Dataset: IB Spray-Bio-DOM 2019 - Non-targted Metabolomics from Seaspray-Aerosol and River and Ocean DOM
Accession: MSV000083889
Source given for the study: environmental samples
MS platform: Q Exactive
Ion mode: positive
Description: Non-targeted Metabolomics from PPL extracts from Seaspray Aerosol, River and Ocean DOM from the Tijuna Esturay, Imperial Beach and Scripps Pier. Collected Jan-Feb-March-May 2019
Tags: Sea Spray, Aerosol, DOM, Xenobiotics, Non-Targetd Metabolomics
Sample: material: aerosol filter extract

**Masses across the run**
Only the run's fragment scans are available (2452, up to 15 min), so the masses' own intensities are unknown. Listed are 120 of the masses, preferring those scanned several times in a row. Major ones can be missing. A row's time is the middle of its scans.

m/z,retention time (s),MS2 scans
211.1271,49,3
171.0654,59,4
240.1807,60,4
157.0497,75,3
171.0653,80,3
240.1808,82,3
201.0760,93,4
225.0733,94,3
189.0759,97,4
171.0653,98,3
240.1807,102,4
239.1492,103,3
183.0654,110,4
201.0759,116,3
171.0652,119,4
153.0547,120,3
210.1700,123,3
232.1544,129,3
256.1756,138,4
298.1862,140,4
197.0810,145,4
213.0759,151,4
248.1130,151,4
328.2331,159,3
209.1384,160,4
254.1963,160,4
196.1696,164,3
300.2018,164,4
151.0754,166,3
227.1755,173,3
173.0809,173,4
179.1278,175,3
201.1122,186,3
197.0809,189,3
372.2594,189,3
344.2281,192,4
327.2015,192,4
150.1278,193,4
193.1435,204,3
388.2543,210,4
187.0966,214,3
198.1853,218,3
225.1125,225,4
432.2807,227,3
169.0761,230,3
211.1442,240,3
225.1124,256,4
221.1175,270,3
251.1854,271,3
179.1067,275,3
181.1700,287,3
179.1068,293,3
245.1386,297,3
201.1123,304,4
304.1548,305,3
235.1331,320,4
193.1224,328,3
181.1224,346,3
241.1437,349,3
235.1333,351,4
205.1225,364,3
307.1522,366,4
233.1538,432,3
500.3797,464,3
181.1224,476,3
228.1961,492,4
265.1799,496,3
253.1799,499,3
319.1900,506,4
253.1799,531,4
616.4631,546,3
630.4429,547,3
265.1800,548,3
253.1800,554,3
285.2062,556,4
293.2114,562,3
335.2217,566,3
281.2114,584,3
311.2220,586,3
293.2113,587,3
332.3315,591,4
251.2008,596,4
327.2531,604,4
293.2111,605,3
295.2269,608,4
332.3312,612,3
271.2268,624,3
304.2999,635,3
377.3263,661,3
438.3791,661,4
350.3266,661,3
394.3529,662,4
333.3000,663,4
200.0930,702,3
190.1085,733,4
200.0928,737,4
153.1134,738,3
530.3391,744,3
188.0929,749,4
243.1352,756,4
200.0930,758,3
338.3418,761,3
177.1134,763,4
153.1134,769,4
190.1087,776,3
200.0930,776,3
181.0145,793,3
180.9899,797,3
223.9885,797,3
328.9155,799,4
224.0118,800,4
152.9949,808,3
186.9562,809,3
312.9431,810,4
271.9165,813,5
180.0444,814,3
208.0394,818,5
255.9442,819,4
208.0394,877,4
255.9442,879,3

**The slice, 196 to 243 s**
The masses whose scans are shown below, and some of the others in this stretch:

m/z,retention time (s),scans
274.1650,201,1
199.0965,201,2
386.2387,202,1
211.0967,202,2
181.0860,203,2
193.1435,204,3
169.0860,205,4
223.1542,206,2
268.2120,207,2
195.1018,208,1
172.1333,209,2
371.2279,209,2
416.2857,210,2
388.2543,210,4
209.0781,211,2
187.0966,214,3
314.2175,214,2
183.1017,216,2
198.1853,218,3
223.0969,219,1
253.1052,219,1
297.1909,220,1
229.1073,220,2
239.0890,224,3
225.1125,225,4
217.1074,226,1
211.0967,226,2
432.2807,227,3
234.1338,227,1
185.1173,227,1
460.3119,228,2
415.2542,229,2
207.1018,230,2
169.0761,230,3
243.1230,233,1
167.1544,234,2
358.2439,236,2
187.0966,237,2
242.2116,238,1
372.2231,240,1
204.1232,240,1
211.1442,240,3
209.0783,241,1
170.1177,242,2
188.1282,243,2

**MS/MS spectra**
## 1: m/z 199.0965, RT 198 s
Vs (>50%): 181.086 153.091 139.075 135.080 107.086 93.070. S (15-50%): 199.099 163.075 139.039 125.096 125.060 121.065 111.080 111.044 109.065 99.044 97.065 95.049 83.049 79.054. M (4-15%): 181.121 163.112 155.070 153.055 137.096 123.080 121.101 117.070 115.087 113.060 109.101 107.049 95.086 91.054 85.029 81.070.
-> Ion C10H15O4+, likely [M+H]+ of C10H14O4; structure open. Estimated probability 0.91.
Annotated peaks:
  199.099 precursor
  181.086 C10H13O3+ loss of H2O
  163.075 C10H11O2+ loss of 2 H2O
  155.070 C8H11O3+ loss of C2H4O
  153.091 C9H13O2+ loss of CH2O2
  153.055 C8H9O3+ loss of C2H6O
  139.075 C8H11O2+ loss of C2H4O2
  139.039 C7H7O3+ loss of C3H8O
  137.096 C9H13O+ loss of CH2O3
  125.096 C8H13O+ loss of C2H2O3
  125.060 C7H9O2+ loss of C3H6O2
  121.065 C8H9O+ loss of C2H6O3
  117.070 C9H9+
  113.060 C6H9O2+ loss of C4H6O2
  111.080 C7H11O+ loss of C3H4O3
  111.044 C6H7O2+ loss of C4H8O2
  109.101 C8H13+ loss of C2H2O4
  109.065 C7H9O+ loss of C3H6O3
  107.086 C8H11+ loss of C2H4O4
  107.049 C7H7O+ loss of C3H8O3
  99.044 C5H7O2+
  97.065 C6H9O+
  95.086 C7H11+
  95.049 C6H7O+
  93.070 C7H9+
  91.054 C7H7+
  85.029 C4H5O2+
  83.049 C5H7O+
  81.070 C6H9+
  79.054 C6H7+

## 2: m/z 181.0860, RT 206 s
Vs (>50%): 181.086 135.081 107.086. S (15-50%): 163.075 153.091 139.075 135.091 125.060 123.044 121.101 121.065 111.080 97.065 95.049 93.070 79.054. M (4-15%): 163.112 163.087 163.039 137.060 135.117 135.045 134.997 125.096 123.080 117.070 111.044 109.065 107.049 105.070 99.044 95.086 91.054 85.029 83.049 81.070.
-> Ion formula C10H13O3+; adduct and structure open. Estimated probability 1.00.
Annotated peaks:
  181.086 precursor
  163.075 C10H11O2+ loss of H2O
  153.091 C9H13O2+ loss of CO
  139.075 C8H11O2+ loss of C2H2O
  137.060 C8H9O2+ loss of C2H4O
  135.045 C8H7O2+ loss of C2H6O
  125.096 C8H13O+ loss of C2O2
  125.060 C7H9O2+ loss of C3H4O
  123.044 C7H7O2+ loss of C3H6O
  121.065 C8H9O+ loss of C2H4O2
  117.070 C9H9+ loss of CH2O2 + H2O
  111.080 C7H11O+ loss of C3H2O2
  111.044 C6H7O2+ loss of C4H6O
  109.065 C7H9O+ loss of C3H4O2
  107.086 C8H11+ loss of C2H2O3
  107.049 C7H7O+ loss of C3H6O2
  105.070 C8H9+ loss of C2H4O3
  99.044 C5H7O2+ loss of C5H6O
  97.065 C6H9O+ loss of C4H4O2
  95.086 C7H11+ loss of C3H2O3
  95.049 C6H7O+ loss of C4H6O2
  93.070 C7H9+ loss of C3H4O3
  91.054 C7H7+ loss of C3H6O3
  85.029 C4H5O2+ loss of C6H8O
  83.049 C5H7O+ loss of C5H6O2
  81.070 C6H9+
  79.054 C6H7+

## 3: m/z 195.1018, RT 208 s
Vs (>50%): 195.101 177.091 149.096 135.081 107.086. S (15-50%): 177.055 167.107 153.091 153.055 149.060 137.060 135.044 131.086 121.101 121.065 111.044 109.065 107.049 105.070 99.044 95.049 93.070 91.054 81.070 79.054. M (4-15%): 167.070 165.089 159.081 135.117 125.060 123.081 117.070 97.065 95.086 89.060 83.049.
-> Ion formula C11H15O3+; adduct and structure open. Estimated probability 1.00.
Annotated peaks:
  195.101 precursor
  177.091 C11H13O2+ loss of H2O
  167.107 C10H15O2+ loss of CO
  167.070 C9H11O3+ loss of C2H4
  159.081 C11H11O+ loss of 2 H2O
  153.091 C9H13O2+ loss of C2H2O
  153.055 C8H9O3+ loss of C3H6
  149.096 C10H13O+ loss of CH2O2
  149.060 C9H9O2+ loss of C2H6O
  137.060 C8H9O2+ loss of C3H6O
  135.044 C8H7O2+ loss of C3H8O
  131.086 C10H11+ loss of CH2O2 + H2O
  125.060 C7H9O2+ loss of C4H6O
  121.065 C8H9O+ loss of C3H6O2
  117.070 C9H9+ loss of C2H6O3
  111.044 C6H7O2+ loss of C5H8O
  109.065 C7H9O+ loss of C4H6O2
  107.086 C8H11+ loss of C3H4O3
  107.049 C7H7O+ loss of C4H8O2
  105.070 C8H9+ loss of C3H6O3
  99.044 C5H7O2+ loss of C6H8O
  97.065 C6H9O+ loss of C5H6O2
  95.086 C7H11+
  95.049 C6H7O+
  93.070 C7H9+
  91.054 C7H7+
  83.049 C5H7O+
  81.070 C6H9+
  79.054 C6H7+

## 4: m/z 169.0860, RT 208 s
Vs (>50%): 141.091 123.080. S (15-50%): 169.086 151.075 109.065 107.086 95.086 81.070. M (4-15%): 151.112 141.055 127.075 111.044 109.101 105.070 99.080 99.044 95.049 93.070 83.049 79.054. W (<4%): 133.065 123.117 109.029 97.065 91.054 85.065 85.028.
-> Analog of Cantharidin (CC12C(=O)OC(=O)C1(C)C1CCC2O1); mass difference -27.9949, -CO. Ion C9H13O3+, neutral C9H12O3. The formula is firmer than the structure.
Annotated peaks:
  169.086 precursor
  151.075 C9H11O2+ loss of H2O
  141.091 C8H13O2+ loss of CO
  141.055 C7H9O3+ loss of C2H4
  133.065 C9H9O+ loss of 2 H2O
  109.065 C7H9O+ loss of C2H4O2
  107.086 C8H11+ loss of CH2O3
  105.070 C8H9+ loss of CH2O2 + H2O
  99.080 C6H11O+ loss of C3H2O2
  97.065 C6H9O+ loss of C3H4O2
  95.086 C7H11+ loss of C2H2O3
  95.049 C6H7O+ loss of C3H6O2
  93.070 C7H9+ loss of C2H4O3
  91.054 C7H7+ loss of C2H6O3
  85.028 C4H5O2+ loss of C5H8O
  83.049 C5H7O+ loss of C4H6O2
  81.070 C6H9+ loss of C3H4O3
  79.054 C6H7+ loss of C3H6O3

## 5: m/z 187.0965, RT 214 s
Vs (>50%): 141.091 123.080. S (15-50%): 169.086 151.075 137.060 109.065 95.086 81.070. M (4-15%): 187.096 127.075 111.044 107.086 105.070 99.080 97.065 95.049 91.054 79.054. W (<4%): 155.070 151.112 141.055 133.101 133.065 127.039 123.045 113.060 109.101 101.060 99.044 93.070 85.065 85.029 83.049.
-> Ion C9H15O4+, likely [M+H]+ of C9H14O4; structure open. Estimated probability 0.93.
Annotated peaks:
  187.096 precursor
  169.086 C9H13O3+ loss of H2O
  151.075 C9H11O2+ loss of 2 H2O
  141.091 C8H13O2+ loss of CH2O2
  137.060 C8H9O2+
  127.075 C7H11O2+ loss of C2H4O2
  111.044 C6H7O2+ loss of C3H8O2
  109.065 C7H9O+ loss of C2H6O3
  107.086 C8H11+ loss of CH4O4
  105.070 C8H9+
  99.080 C6H11O+ loss of C3H4O3
  97.065 C6H9O+ loss of C3H6O3
  95.086 C7H11+ loss of C2H4O4
  95.049 C6H7O+ loss of C3H8O3
  91.054 C7H7+
  81.070 C6H9+
  79.054 C6H7+

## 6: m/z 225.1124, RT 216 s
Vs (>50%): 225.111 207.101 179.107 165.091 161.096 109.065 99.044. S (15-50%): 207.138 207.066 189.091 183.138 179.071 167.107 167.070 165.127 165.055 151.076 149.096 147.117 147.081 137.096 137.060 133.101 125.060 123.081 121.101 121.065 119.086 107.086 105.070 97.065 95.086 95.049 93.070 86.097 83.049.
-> Formula C12H16O4 ([M+H]+), rings plus double bonds: 5. No structure assigned.
Annotated peaks:
  225.111 precursor
  207.101 C12H15O3+ loss of H2O
  189.091 C12H13O2+ loss of 2 H2O
  179.107 C11H15O2+ loss of CH2O2
  179.071 C10H11O3+ loss of C2H6O
  167.107 C10H15O2+ loss of C2H2O2
  167.070 C9H11O3+ loss of C3H6O
  165.091 C10H13O2+ loss of C2H4O2
  165.055 C9H9O3+ loss of C3H8O
  161.096 C11H13O+ loss of CH2O2 + H2O
  151.076 C9H11O2+ loss of C3H6O2
  149.096 C10H13O+ loss of C2H4O3
  147.117 C11H15+ loss of CH2O4
  147.081 C10H11O+ loss of C2H6O3
  137.096 C9H13O+ loss of C3H4O3
  137.060 C8H9O2+ loss of C4H8O2
  125.060 C7H9O2+
  121.065 C8H9O+
  119.086 C9H11+
  109.065 C7H9O+
  107.086 C8H11+
  105.070 C8H9+
  99.044 C5H7O2+
  97.065 C6H9O+
  95.086 C7H11+
  95.049 C6H7O+
  93.070 C7H9+
  83.049 C5H7O+

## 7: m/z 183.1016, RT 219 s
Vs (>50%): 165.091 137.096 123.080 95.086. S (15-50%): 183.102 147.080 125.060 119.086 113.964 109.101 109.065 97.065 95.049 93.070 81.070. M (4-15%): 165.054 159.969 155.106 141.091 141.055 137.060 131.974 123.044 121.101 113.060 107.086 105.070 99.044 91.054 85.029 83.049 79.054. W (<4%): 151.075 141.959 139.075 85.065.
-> Ion formula C10H15O3+; adduct and structure open. Estimated probability 1.00.
Annotated peaks:
  183.102 precursor
  165.091 C10H13O2+ loss of H2O
  155.106 C9H15O2+ loss of CO
  147.080 C10H11O+ loss of 2 H2O
  141.091 C8H13O2+ loss of C2H2O
  141.055 C7H9O3+ loss of C3H6
  137.096 C9H13O+ loss of CH2O2
  137.060 C8H9O2+ loss of C2H6O
  125.060 C7H9O2+ loss of C3H6O
  123.044 C7H7O2+ loss of C3H8O
  119.086 C9H11+ loss of CH2O2 + H2O
  113.060 C6H9O2+ loss of C4H6O
  109.101 C8H13+ loss of C2H2O3
  109.065 C7H9O+ loss of C3H6O2
  107.086 C8H11+ loss of C2H4O3
  105.070 C8H9+ loss of C2H6O3
  99.044 C5H7O2+ loss of C5H8O
  97.065 C6H9O+ loss of C4H6O2
  95.086 C7H11+ loss of C3H4O3
  95.049 C6H7O+ loss of C4H8O2
  93.070 C7H9+ loss of C3H6O3
  91.054 C7H7+ loss of C3H8O3
  85.029 C4H5O2+ loss of C6H10O
  83.049 C5H7O+
  81.070 C6H9+
  79.054 C6H7+

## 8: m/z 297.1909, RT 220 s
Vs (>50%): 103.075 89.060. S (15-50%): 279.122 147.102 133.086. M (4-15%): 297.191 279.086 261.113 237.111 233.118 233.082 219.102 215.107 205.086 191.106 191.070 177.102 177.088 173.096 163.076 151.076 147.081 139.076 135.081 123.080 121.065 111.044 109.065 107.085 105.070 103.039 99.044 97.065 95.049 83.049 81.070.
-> Ion C13H29O7+, likely [M+H]+ of C13H28O7; structure open. Estimated probability 0.94.
Candidates for C13H28O7 [M+H]+, with the chance of each:
  0.46 hexaethylene glycol monomethyl ether, COCCOCCOCCOCCOCCOCCO
  0.54 something else
Annotated peaks:
  297.191 precursor
  163.076 C10H11O2+
  151.076 C9H11O2+
  147.102 C7H15O3+
  147.081 C10H11O+
  139.076 C8H11O2+
  121.065 C8H9O+
  111.044 C6H7O2+
  109.065 C7H9O+
  107.085 C8H11+
  105.070 C8H9+
  103.075 C5H11O2+
  103.039 C4H7O3+
  99.044 C5H7O2+
  97.065 C6H9O+
  95.049 C6H7O+
  89.060 C4H9O2+
  83.049 C5H7O+
  81.070 C6H9+

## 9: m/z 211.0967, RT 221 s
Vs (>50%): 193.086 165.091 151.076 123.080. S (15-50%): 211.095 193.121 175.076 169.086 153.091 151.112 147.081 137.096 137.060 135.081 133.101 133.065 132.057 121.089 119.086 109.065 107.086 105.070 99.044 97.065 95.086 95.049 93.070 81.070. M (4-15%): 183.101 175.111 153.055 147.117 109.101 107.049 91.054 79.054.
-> Ion formula C11H15O4+; adduct and structure open. Estimated probability 1.00.
Annotated peaks:
  211.095 precursor
  193.086 C11H13O3+ loss of H2O
  183.101 C10H15O3+ loss of CO
  175.076 C11H11O2+ loss of 2 H2O
  169.086 C9H13O3+ loss of C2H2O
  165.091 C10H13O2+ loss of CH2O2
  153.091 C9H13O2+ loss of C2H2O2
  153.055 C8H9O3+ loss of C3H6O
  151.076 C9H11O2+ loss of C2H4O2
  147.081 C10H11O+ loss of CH2O2 + H2O
  137.096 C9H13O+ loss of C2H2O3
  137.060 C8H9O2+ loss of C3H6O2
  133.065 C9H9O+ loss of C2H6O3
  132.057 C9H8O+•
  119.086 C9H11+ loss of C2H4O4
  109.101 C8H13+
  109.065 C7H9O+
  107.086 C8H11+
  107.049 C7H7O+
  105.070 C8H9+
  99.044 C5H7O2+
  97.065 C6H9O+
  95.086 C7H11+
  95.049 C6H7O+
  93.070 C7H9+
  91.054 C7H7+
  81.070 C6H9+
  79.054 C6H7+

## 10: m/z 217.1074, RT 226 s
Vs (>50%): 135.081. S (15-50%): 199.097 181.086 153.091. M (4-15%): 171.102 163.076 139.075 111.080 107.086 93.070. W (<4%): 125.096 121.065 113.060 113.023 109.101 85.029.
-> Ion C10H17O5+, likely [M+H]+ of C10H16O5; structure open. Estimated probability 0.98.
Annotated peaks:
  199.097 C10H15O4+ loss of H2O
  181.086 C10H13O3+ loss of 2 H2O
  171.102 C9H15O3+ loss of CH2O2
  163.076 C10H11O2+ loss of 3 H2O
  153.091 C9H13O2+ loss of CH2O2 + H2O
  139.075 C8H11O2+ loss of C2H6O3
  111.080 C7H11O+
  107.086 C8H11+
  93.070 C7H9+

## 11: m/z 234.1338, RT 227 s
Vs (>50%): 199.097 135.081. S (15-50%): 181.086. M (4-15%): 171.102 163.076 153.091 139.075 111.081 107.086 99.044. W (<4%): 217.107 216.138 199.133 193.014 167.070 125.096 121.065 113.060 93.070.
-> Elutes with scan 10, and the two masses fit one molecule, C10H16O5, as [M+H]+ there and [M+NH4]+ here. That would make the ion C10H20NO5+.
Annotated peaks:
  199.097 C10H15O4+ loss of H2O + NH3
  181.086 C10H13O3+ loss of 2 H2O + NH3
  171.102 C9H15O3+ loss of CH5NO2
  163.076 C10H11O2+
  153.091 C9H13O2+
  139.075 C8H11O2+
  111.081 C7H11O+
  107.086 C8H11+
  99.044 C5H7O2+

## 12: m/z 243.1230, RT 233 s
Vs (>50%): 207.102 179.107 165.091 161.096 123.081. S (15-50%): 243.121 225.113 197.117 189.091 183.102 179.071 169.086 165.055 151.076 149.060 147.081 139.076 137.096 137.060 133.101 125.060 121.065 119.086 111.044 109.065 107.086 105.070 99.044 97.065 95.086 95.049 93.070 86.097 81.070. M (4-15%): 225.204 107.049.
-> Best formula C12H18O5 as [M+H]+; not identified further.
Annotated peaks:
  243.121 precursor
  225.113 C12H17O4+ loss of H2O
  207.102 C12H15O3+ loss of 2 H2O
  197.117 C11H17O3+ loss of CH2O2
  189.091 C12H13O2+ loss of 3 H2O
  183.102 C10H15O3+ loss of C2H4O2
  179.107 C11H15O2+ loss of CH2O2 + H2O
  179.071 C10H11O3+
  169.086 C9H13O3+ loss of C3H6O2
  165.091 C10H13O2+ loss of C2H6O3
  165.055 C9H9O3+
  161.096 C11H13O+
  151.076 C9H11O2+ loss of C3H8O3
  149.060 C9H9O2+
  147.081 C10H11O+
  139.076 C8H11O2+
  137.096 C9H13O+
  137.060 C8H9O2+
  125.060 C7H9O2+
  121.065 C8H9O+
  119.086 C9H11+
  111.044 C6H7O2+
  109.065 C7H9O+
  107.086 C8H11+
  107.049 C7H7O+
  105.070 C8H9+
  99.044 C5H7O2+
  97.065 C6H9O+
  95.086 C7H11+
  95.049 C6H7O+
  93.070 C7H9+
  81.070 C6H9+

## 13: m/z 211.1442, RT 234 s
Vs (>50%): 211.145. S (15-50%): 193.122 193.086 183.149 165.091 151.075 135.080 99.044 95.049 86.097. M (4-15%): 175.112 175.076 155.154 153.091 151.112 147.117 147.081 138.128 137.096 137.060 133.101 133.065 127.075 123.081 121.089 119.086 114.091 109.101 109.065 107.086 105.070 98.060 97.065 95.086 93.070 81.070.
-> Ion C11H19N2O2+, likely [M+H]+ of C11H18N2O2; structure open. Estimated probability 0.95.
Annotated peaks:
  211.145 precursor
  183.149 C10H19N2O+ loss of CO
  165.091 C10H13O2+ loss of CH6N2
  155.154 C9H19N2+ loss of C2O2
  153.091 C9H13O2+ loss of C2H6N2
  151.112 C10H15O+ loss of CH4N2O
  151.075 C9H11O2+ loss of C2H8N2
  147.081 C10H11O+
  138.128 C9H16N+ loss of C2H3NO2
  137.096 C9H13O+ loss of C2H6N2O
  137.060 C8H9O2+ loss of C3H10N2
  133.065 C9H9O+
  127.075 C7H11O2+ loss of C4H8N2
  119.086 C9H11+ loss of C2H8N2O2
  114.091 C6H12NO+ loss of C5H7NO
  109.101 C8H13+
  109.065 C7H9O+
  107.086 C8H11+
  105.070 C8H9+
  99.044 C5H7O2+
  98.060 C5H8NO+
  97.065 C6H9O+
  95.086 C7H11+
  95.049 C6H7O+
  93.070 C7H9+
  86.097 C5H12N+
  81.070 C6H9+

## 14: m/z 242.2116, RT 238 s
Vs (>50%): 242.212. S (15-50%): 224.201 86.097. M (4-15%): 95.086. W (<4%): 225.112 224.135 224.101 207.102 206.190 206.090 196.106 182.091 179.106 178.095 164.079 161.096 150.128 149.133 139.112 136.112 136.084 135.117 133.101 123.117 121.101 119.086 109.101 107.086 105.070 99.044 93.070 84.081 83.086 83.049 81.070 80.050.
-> Ion C14H28NO2+, likely [M+H]+ of C14H27NO2; structure open. Estimated probability 0.83.
Annotated peaks:
  242.212 precursor
  224.201 C14H26NO+ loss of H2O
  206.190 C14H24N+ loss of 2 H2O
  119.086 C9H11+
  109.101 C8H13+
  107.086 C8H11+
  95.086 C7H11+
  93.070 C7H9+
  86.097 C5H12N+
  81.070 C6H9+
  80.050 C5H6N+

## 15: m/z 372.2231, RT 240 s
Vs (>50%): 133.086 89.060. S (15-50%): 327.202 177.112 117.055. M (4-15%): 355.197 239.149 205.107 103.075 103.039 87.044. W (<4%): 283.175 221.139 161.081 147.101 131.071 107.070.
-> Ion C15H34NO9+, likely [M+NH4]+ of C15H30O9; structure open. Estimated probability 0.97.
Candidates for C15H30O9 [M+NH4]+, with the chance of each:
  0.43 O=C(O)CCOCCOCCOCCOCCOCCOCCO
  0.09 COC(=O)COCCOCCOCCOCCOCCOCCO
  0.48 something else
Annotated peaks:
  355.197 C15H31O9+ loss of NH3
  327.202 C14H31O8+ loss of CH3NO
  239.149 C10H23O6+
  177.112 C8H17O4+
  117.055 C5H9O3+
  103.075 C5H11O2+
  103.039 C4H7O3+
  89.060 C4H9O2+
  87.044 C4H7O2+

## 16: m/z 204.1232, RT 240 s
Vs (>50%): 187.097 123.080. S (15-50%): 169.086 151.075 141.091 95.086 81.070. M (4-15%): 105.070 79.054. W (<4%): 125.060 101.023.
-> Ion formula C9H18NO4+; adduct and structure open. Estimated probability 1.00.
Annotated peaks:
  187.097 C9H15O4+ loss of NH3
  169.086 C9H13O3+ loss of H2O + NH3
  151.075 C9H11O2+ loss of 2 H2O + NH3
  141.091 C8H13O2+ loss of CH5NO2
  105.070 C8H9+
  95.086 C7H11+
  81.070 C6H9+
  79.054 C6H7+

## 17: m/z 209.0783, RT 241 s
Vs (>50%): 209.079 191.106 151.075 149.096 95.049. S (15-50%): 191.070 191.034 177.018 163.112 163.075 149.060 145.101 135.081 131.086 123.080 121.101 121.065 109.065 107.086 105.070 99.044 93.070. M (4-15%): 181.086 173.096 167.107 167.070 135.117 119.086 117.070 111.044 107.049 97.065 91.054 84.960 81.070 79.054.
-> Tentative composition C9H14NaO4+. Estimated probability 0.59.
Annotated peaks:
  209.079 precursor
  167.070 C9H11O3+
  151.075 C9H11O2+
  149.060 C9H9O2+
  121.065 C8H9O+
  117.070 C9H9+
  111.044 C6H7O2+ loss of C3H7NaO2
  109.065 C7H9O+
  107.086 C8H11+
  107.049 C7H7O+
  105.070 C8H9+
  99.044 C5H7O2+
  97.065 C6H9O+
  95.049 C6H7O+
  93.070 C7H9+
  91.054 C7H7+
  81.070 C6H9+
  79.054 C6H7+

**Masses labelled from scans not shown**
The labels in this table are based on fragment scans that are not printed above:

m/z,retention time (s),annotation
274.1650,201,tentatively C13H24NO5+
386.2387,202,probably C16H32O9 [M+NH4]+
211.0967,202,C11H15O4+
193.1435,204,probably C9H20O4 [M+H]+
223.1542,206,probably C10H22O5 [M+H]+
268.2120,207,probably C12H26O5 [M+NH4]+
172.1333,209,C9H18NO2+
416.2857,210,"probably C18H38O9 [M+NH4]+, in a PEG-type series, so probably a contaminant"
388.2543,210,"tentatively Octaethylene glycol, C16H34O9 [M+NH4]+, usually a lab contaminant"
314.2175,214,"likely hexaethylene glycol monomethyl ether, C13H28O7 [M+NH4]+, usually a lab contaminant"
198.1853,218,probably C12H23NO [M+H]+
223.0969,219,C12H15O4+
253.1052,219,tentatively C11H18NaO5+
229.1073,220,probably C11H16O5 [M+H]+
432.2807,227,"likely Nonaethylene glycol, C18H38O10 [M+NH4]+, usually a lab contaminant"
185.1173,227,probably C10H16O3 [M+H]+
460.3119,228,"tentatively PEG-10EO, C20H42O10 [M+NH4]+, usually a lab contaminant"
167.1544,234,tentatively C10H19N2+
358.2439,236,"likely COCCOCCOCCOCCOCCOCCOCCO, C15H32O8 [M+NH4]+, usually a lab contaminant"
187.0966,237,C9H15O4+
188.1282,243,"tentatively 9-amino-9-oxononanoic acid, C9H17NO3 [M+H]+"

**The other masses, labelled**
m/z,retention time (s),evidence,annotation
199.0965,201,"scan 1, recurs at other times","probably C10H14O4 [M+H]+ (perhaps background, or a peak's tail)"
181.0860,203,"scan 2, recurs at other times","C10H13O3+ (perhaps background, or a peak's tail)"
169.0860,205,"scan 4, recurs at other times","C9H13O3+ (perhaps background, or a peak's tail)"
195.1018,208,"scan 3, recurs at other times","C11H15O3+ (perhaps background, or a peak's tail)"
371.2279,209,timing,"probably [M+H]+ of the molecule that gives 388.2543 (tentatively Octaethylene glycol), usually a lab contaminant"
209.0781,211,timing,probably [M+Na]+ of the molecule that gives 187.0966 (C9H14O4)
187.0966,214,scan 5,probably C9H14O4 [M+H]+
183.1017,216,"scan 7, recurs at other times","C10H15O3+ (perhaps background, or a peak's tail)"
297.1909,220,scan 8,probably C13H28O7 [M+H]+
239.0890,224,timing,probably [M+Na]+ of the molecule that gives 217.1074 (C10H16O5)
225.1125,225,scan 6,probably C12H16O4 [M+H]+
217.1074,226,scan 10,probably C10H16O5 [M+H]+
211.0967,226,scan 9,C11H15O4+
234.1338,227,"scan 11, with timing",probably [M+NH4]+ of the molecule that gives 217.1074 (C10H16O5)
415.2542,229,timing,"probably [M+H]+ of the molecule that gives 432.2807 (likely Nonaethylene glycol), usually a lab contaminant"
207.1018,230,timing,probably [M+H-H2O]+ of the molecule that gives 225.1125 (C12H16O4)
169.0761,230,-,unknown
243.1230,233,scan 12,probably C12H18O5 [M+H]+
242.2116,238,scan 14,probably C14H27NO2 [M+H]+
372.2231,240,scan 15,probably C15H30O9 [M+NH4]+
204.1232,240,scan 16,C9H18NO4+
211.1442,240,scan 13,probably C11H18N2O2 [M+H]+
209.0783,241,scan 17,tentatively C9H14NaO4+
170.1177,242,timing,probably [M+H-H2O]+ of the molecule that gives 188.1282 (tentatively 9-amino-9-oxononanoic acid)

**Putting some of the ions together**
- At 210 s, 2 masses probably come from one molecule, tentatively Octaethylene glycol (C16H34O9), usually a lab contaminant: 388.2543 [M+NH4]+ and 371.2279 [M+H]+.
- At 214 s, 2 masses probably come from one molecule, C9H14O4: 187.0966 [M+H]+ and 209.0781 [M+Na]+.
- At 225 s, 2 masses probably come from one molecule, C12H16O4: 225.1125 [M+H]+ and 207.1018 [M+H-H2O]+.
- At 226 s, 3 masses probably come from one molecule, C10H16O5: 217.1074 [M+H]+, 239.0890 [M+Na]+ and 234.1338 [M+NH4]+.
- At 227 s, 2 masses probably come from one molecule, likely Nonaethylene glycol (C18H38O10), usually a lab contaminant: 432.2807 [M+NH4]+ and 415.2542 [M+H]+.
- At 243 s, 2 masses probably come from one molecule, tentatively 9-amino-9-oxononanoic acid (C9H17NO3): 188.1282 [M+H]+ and 170.1177 [M+H-H2O]+.